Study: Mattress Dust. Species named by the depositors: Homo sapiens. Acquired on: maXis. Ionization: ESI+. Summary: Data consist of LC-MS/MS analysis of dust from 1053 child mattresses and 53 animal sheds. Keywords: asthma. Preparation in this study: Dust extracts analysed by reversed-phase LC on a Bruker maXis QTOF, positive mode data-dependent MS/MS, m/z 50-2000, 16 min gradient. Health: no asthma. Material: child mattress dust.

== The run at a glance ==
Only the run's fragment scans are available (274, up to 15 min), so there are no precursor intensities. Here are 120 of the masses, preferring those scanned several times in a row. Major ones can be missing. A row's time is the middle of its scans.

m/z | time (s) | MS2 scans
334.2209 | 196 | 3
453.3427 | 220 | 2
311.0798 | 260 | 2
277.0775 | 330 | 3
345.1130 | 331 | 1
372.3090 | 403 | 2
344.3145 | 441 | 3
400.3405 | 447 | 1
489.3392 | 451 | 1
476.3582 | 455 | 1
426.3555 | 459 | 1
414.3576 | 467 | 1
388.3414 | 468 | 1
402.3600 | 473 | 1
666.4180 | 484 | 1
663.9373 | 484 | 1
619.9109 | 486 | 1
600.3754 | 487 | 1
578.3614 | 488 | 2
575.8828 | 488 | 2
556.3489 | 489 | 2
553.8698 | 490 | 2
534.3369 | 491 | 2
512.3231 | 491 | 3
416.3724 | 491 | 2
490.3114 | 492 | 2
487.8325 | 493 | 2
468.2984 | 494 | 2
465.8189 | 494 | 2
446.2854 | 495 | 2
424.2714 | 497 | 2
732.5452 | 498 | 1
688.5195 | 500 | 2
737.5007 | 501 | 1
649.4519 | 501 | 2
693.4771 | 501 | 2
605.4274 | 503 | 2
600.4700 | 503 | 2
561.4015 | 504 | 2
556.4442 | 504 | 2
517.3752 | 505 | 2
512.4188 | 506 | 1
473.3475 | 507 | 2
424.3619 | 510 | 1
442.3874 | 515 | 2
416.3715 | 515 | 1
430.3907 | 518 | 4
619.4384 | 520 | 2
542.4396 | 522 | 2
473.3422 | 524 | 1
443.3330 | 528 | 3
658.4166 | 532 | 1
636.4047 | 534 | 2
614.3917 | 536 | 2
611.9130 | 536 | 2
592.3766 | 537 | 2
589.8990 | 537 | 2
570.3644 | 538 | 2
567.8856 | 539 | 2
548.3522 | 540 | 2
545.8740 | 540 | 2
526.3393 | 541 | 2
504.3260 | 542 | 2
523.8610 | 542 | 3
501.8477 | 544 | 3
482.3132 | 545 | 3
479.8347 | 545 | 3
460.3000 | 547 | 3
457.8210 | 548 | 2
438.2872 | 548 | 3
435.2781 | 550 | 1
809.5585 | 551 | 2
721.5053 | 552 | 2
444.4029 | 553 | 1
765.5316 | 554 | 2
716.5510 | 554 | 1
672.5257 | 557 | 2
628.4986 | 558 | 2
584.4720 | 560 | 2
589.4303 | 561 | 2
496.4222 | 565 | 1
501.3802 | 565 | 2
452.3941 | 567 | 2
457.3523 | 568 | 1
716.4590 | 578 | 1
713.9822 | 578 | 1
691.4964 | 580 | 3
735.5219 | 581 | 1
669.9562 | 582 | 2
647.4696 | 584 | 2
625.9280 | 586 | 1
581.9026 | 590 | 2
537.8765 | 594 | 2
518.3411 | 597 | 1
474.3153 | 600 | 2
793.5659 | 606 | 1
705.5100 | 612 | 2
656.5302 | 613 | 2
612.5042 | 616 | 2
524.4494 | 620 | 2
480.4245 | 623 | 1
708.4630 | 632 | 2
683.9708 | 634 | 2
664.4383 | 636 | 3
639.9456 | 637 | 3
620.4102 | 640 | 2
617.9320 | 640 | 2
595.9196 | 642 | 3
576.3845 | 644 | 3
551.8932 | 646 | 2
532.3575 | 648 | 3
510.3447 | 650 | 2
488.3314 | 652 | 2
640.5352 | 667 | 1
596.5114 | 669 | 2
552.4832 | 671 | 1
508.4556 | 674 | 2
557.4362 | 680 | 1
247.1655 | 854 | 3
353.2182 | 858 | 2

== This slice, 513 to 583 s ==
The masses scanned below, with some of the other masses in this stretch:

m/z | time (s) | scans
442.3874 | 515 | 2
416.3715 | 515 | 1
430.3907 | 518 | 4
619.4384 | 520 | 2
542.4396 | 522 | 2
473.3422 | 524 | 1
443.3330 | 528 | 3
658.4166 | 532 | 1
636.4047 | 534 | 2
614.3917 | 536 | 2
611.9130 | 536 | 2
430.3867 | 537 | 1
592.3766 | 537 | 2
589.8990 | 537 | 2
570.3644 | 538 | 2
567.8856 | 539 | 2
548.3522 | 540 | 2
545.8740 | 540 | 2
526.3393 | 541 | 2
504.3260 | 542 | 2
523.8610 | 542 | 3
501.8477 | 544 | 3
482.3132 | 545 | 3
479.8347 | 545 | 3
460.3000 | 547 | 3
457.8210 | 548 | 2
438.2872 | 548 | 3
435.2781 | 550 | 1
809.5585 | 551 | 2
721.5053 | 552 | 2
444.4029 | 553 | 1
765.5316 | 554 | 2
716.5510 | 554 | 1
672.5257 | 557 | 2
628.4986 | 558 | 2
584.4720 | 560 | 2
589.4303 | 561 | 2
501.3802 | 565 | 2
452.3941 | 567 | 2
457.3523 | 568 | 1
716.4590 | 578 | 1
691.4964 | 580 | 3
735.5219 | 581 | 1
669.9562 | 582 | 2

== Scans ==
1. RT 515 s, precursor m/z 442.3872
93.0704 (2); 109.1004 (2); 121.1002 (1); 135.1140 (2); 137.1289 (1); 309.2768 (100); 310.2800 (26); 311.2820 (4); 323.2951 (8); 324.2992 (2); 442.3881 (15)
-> Formula candidates: C26H52NO4+ 0.41. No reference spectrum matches.

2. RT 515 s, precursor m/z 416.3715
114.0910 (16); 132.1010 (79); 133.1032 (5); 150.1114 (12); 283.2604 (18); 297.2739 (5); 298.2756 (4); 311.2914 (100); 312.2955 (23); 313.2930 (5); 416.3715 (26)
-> Tentatively CCCCCCCCCCCCCCCCCC(=O)OCCN(CCO)CCO or a related isomer (C24H49NO4, [M+H]+). Confidence 0.62. Likely class: Fatty Acyls.

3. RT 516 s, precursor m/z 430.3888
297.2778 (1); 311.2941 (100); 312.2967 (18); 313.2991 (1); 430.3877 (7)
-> Tentatively bis(2-hydroxyethyl)-methyl-(2-octadecanoyloxyethyl)azanium, CCCCCCCCCCCCCCCCCC(=O)OCC[N+](C)(CCO)CCO or a related isomer (C25H52NO4, [M]+). Confidence 0.62.

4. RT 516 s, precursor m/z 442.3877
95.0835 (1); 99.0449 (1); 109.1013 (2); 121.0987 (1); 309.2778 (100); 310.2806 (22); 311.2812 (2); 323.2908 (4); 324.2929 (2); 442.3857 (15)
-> Tentative composition C26H52NO4+. A better scan would help confirm this. Confidence 0.85.

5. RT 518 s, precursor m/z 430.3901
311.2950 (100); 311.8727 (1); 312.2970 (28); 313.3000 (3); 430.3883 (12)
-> Tentatively bis(2-hydroxyethyl)-methyl-(2-octadecanoyloxyethyl)azanium, CCCCCCCCCCCCCCCCCC(=O)OCC[N+](C)(CCO)CCO or a related isomer (C25H52NO4, [M]+). Confidence 0.62.

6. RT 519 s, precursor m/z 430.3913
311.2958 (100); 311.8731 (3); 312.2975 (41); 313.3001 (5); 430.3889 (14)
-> Tentatively bis(2-hydroxyethyl)-methyl-(2-octadecanoyloxyethyl)azanium, CCCCCCCCCCCCCCCCCC(=O)OCC[N+](C)(CCO)CCO or a related isomer (C25H52NO4, [M]+). Confidence 0.62.

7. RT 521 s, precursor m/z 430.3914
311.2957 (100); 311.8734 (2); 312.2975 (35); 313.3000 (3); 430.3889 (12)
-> Tentatively bis(2-hydroxyethyl)-methyl-(2-octadecanoyloxyethyl)azanium, CCCCCCCCCCCCCCCCCC(=O)OCC[N+](C)(CCO)CCO or a related isomer (C25H52NO4, [M]+). Confidence 0.62.

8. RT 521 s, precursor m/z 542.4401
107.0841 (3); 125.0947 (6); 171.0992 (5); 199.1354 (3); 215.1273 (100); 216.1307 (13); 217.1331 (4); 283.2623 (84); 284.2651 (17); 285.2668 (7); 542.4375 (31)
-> Fragments: 283.2623 C18H35O2+, 215.1273 C11H19O4+, 125.0947 C8H13O+. Tentative composition C31H60NO6+. Confidence 0.67.
Candidates for C31H60NO6 [M]+, with the chance of each:
- 0.15 CCCCCCCCCCCCCCCC(=O)OCC[N+](C)(C)CCOC(=O)CCCCCCCC(=O)O (in silico)
- 0.85 not listed

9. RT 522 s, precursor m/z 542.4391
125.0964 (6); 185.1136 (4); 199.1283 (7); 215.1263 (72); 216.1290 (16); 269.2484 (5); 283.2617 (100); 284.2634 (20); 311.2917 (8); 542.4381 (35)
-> Tentative composition C31H60NO6+. Confidence 0.67.
Candidates for C31H60NO6 [M]+, with the chance of each:
- 0.15 CCCCCCCCCCCCCCCC(=O)OCC[N+](C)(C)CCOC(=O)CCCCCCCC(=O)O (in silico)
- 0.85 not listed

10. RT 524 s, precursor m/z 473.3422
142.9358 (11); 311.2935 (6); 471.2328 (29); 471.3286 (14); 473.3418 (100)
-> Ion formula C24H50NaO7+; adduct and structure open. This ion alone may not settle the call.

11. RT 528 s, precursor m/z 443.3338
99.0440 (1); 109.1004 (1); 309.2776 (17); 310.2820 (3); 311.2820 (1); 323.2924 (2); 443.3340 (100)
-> C23H48NaO6+; most likely C23H48O6 as [M+Na]+. No structure assigned. This ion alone may not settle the call. Confidence 0.70.

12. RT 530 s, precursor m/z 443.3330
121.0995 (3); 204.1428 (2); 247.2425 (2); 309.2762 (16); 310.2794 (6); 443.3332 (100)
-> C23H48NaO6+; most likely C23H48O6 as [M+Na]+. No structure assigned. Confidence 0.79. Likely class: Organooxygen compounds. This ion alone may not settle the call.

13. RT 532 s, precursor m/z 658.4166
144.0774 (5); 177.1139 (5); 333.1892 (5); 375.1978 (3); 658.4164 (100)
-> Tentative composition C32H61NNaO11+. This ion alone may not settle the call. Confidence 0.57.

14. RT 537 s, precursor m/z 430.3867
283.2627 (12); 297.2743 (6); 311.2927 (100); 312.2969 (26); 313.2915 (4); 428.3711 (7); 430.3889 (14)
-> Fragments: 313.2915 C23H37+, 311.2927 C20H39O2+, 283.2627 C18H35O2+. Tentatively bis(2-hydroxyethyl)-methyl-(2-octadecanoyloxyethyl)azanium, CCCCCCCCCCCCCCCCCC(=O)OCC[N+](C)(CCO)CCO or a related isomer (C25H52NO4, [M]+). Confidence 0.61.

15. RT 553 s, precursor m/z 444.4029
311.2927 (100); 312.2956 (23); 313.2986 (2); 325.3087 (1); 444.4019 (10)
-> Tentative composition C26H54NO4+. Confidence 0.68.
Candidates for C26H54NO4 [M]+, with the chance of each:
- 0.11 CCCCCCCCCCCCCCCCCC(=O)OCC[N+](C)(C)CCOCCO (in silico)
- 0.89 not listed

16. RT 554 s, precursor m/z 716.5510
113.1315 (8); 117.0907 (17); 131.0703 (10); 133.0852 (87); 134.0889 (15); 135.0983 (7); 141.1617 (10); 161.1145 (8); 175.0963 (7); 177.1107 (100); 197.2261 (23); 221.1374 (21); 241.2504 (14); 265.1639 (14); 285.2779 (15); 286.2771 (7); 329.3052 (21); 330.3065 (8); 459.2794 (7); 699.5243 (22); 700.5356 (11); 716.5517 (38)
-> Precursor loses NH3 to 699.5243. C36H78NO12+; most likely C36H74O12 as [M+NH4]+. No structure assigned. Confidence 0.87. Likely class: Organooxygen compounds.
Candidates for C36H74O12 [M+NH4]+, with the chance of each:
- 0.43 CCCCCCCCCCCCCCOCCOCCOCCOCCOCCOCCOCCOCCOCCOCCOCCO
- 0.57 not listed

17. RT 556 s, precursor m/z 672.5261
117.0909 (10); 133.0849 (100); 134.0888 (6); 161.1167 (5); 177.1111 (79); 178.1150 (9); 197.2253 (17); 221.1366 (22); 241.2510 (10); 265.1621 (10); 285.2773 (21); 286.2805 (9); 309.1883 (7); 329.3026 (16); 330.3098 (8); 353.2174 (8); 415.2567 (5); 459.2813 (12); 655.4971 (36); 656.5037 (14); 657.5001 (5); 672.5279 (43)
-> Precursor loses NH3 to 655.4971. Assigned product ions: 655.4971 C34H71O11+, 285.2773 C18H37O2+, 221.1366 C10H21O5+. Tentatively CCCCCCCCCCCCCCOCCOCCOCCOCCOCCOCCOCCOCCOCCOCCO or a related isomer (C34H70O11, [M+NH4]+). Confidence 0.51. Likely class: Organooxygen compounds.

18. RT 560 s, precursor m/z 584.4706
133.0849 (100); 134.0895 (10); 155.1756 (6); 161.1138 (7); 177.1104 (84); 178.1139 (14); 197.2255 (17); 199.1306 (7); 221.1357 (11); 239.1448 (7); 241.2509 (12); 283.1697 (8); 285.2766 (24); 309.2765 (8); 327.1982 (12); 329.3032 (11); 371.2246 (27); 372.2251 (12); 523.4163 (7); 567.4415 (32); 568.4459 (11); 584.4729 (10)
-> Precursor loses NH3 to 567.4415. Tentatively CCCCCCCCCCCCCCOCCOCCOCCOCCOCCOCCOCCOCCO or a related isomer (C30H62O9, [M+NH4]+). Confidence 0.51. Likely class: Organooxygen compounds.

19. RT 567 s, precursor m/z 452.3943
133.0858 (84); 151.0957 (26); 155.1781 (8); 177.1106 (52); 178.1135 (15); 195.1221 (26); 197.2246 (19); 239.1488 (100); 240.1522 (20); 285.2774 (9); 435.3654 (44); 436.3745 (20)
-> Precursor loses NH3 to 435.3654. Assigned ions: 435.3654 C24H51O6+, 239.1488 C10H23O6+, 197.2246 C14H29+, 195.1221 C8H19O5+, 155.1781 C11H23+, 151.0957 C6H15O4+. Tentatively CCCCCCCCCCCCCCOCCOCCOCCOCCOCCO or a related isomer (C24H50O6, [M+NH4]+). Confidence 0.50. Likely class: Organooxygen compounds.
Candidates for C24H50O6 [M+NH4]+, with the chance of each:
- 0.43 CCCCCCCCCCCCCCOCCOCCOCCOCCOCCO
- 0.05 CCCCCCCCCCCCC(C)OCCOCCOCCOCCOCCO (in silico)
- 0.52 not listed

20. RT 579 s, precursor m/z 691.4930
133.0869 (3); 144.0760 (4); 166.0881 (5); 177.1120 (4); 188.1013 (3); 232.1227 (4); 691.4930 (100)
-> Tentative composition C35H72NaO11+. A better scan would help confirm this.

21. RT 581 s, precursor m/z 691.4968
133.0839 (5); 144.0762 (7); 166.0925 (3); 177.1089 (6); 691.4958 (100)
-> C35H72NaO11+; most likely C35H72O11 as [M+Na]+. No structure assigned. This ion alone may not settle the call. Confidence 0.77.

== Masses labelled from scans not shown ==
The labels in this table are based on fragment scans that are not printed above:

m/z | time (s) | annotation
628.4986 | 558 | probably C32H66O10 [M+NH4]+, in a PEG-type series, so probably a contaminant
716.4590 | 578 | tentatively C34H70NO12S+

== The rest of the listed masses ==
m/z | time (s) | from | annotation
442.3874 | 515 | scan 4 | tentatively C26H52NO4+
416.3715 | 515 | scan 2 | tentatively CCCCCCCCCCCCCCCCCC(=O)OCCN(CCO)CCO or an isomer, C24H49NO4 [M+H]+, usually a lab contaminant
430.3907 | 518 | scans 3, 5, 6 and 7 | tentatively bis(2-hydroxyethyl)-methyl-(2-octadecanoyloxyethyl)azanium or an isomer, C25H52NO4 [M]+, usually a lab contaminant
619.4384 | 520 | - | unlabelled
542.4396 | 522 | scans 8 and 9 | tentatively C31H60NO6+
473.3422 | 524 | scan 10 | probably C24H50NaO7+
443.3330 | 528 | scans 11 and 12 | probably C23H48O6 [M+Na]+
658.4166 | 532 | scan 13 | tentatively C32H61NNaO11+, in a PEG-type series, so probably a contaminant
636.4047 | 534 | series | likely a PEG-type polymer or detergent, in a series 44.026 Da apart in neutral mass
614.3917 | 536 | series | likely a PEG-type polymer or detergent, in a series 44.026 Da apart in neutral mass
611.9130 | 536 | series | likely a PEG-type polymer or detergent, in a series 44.026 Da apart in neutral mass
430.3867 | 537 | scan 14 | tentatively bis(2-hydroxyethyl)-methyl-(2-octadecanoyloxyethyl)azanium or an isomer, C25H52NO4 [M]+, usually a lab contaminant
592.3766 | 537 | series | likely a PEG-type polymer or detergent, in a series 44.026 Da apart in neutral mass
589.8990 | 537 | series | likely a PEG-type polymer or detergent, in a series 44.026 Da apart in neutral mass
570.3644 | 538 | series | likely a PEG-type polymer or detergent, in a series 44.026 Da apart in neutral mass
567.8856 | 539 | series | likely a PEG-type polymer or detergent, in a series 44.026 Da apart in neutral mass
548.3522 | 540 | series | likely a PEG-type polymer or detergent, in a series 44.026 Da apart in neutral mass
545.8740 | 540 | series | likely a PEG-type polymer or detergent, in a series 44.026 Da apart in neutral mass
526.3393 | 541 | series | likely a PEG-type polymer or detergent, in a series 44.026 Da apart in neutral mass
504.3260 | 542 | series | likely a PEG-type polymer or detergent, in a series 44.026 Da apart in neutral mass
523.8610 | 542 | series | likely a PEG-type polymer or detergent, in a series 44.026 Da apart in neutral mass
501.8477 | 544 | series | likely a PEG-type polymer or detergent, in a series 44.026 Da apart in neutral mass
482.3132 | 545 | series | likely a PEG-type polymer or detergent, in a series 44.026 Da apart in neutral mass
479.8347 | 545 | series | likely a PEG-type polymer or detergent, in a series 44.026 Da apart in neutral mass
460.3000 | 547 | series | likely a PEG-type polymer or detergent, in a series 44.026 Da apart in neutral mass
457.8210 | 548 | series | likely a PEG-type polymer or detergent, in a series 44.026 Da apart in neutral mass
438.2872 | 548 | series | likely a PEG-type polymer or detergent, in a series 44.026 Da apart in neutral mass
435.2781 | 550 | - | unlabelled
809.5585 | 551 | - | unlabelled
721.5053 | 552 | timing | probably [M+Na]+ of the molecule that gives 716.5510 (C36H74O12), in a PEG-type series, so probably a contaminant
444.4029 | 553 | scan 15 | tentatively C26H54NO4+
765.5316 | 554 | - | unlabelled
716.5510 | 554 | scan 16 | probably C36H74O12 [M+NH4]+, in a PEG-type series, so probably a contaminant
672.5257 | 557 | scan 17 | tentatively CCCCCCCCCCCCCCOCCOCCOCCOCCOCCOCCOCCOCCOCCOCCO or an isomer, C34H70O11 [M+NH4]+, usually a lab contaminant
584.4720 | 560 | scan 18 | tentatively CCCCCCCCCCCCCCOCCOCCOCCOCCOCCOCCOCCOCCO or an isomer, C30H62O9 [M+NH4]+, usually a lab contaminant
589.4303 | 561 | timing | probably [M+Na]+ of the molecule that gives 584.4720 (tentatively CCCCCCCCCCCCCCOCCOCCOCCOCCOCCOCCOCCOCCO or an isomer), usually a lab contaminant
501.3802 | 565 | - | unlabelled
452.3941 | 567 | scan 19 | tentatively CCCCCCCCCCCCCCOCCOCCOCCOCCOCCO or an isomer, C24H50O6 [M+NH4]+, usually a lab contaminant
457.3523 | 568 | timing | probably [M+Na]+ of the molecule that gives 452.3941 (tentatively CCCCCCCCCCCCCCOCCOCCOCCOCCOCCO or an isomer), usually a lab contaminant
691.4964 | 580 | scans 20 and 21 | probably C35H72O11 [M+Na]+
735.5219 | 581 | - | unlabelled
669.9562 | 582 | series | likely a PEG-type polymer or detergent, in a series 44.026 Da apart in neutral mass

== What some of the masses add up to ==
- At 554 s, 2 masses probably come from one molecule, C36H74O12, in a PEG-type series, so probably a contaminant: 716.5510 [M+NH4]+ and 721.5053 [M+Na]+.
- At 560 s, 2 masses probably come from one molecule, tentatively CCCCCCCCCCCCCCOCCOCCOCCOCCOCCOCCOCCOCCO or an isomer (C30H62O9), usually a lab contaminant: 584.4720 [M+NH4]+ and 589.4303 [M+Na]+.
- At 567 s, 2 masses probably come from one molecule, tentatively CCCCCCCCCCCCCCOCCOCCOCCOCCOCCO or an isomer (C24H50O6), usually a lab contaminant: 452.3941 [M+NH4]+ and 457.3523 [M+Na]+.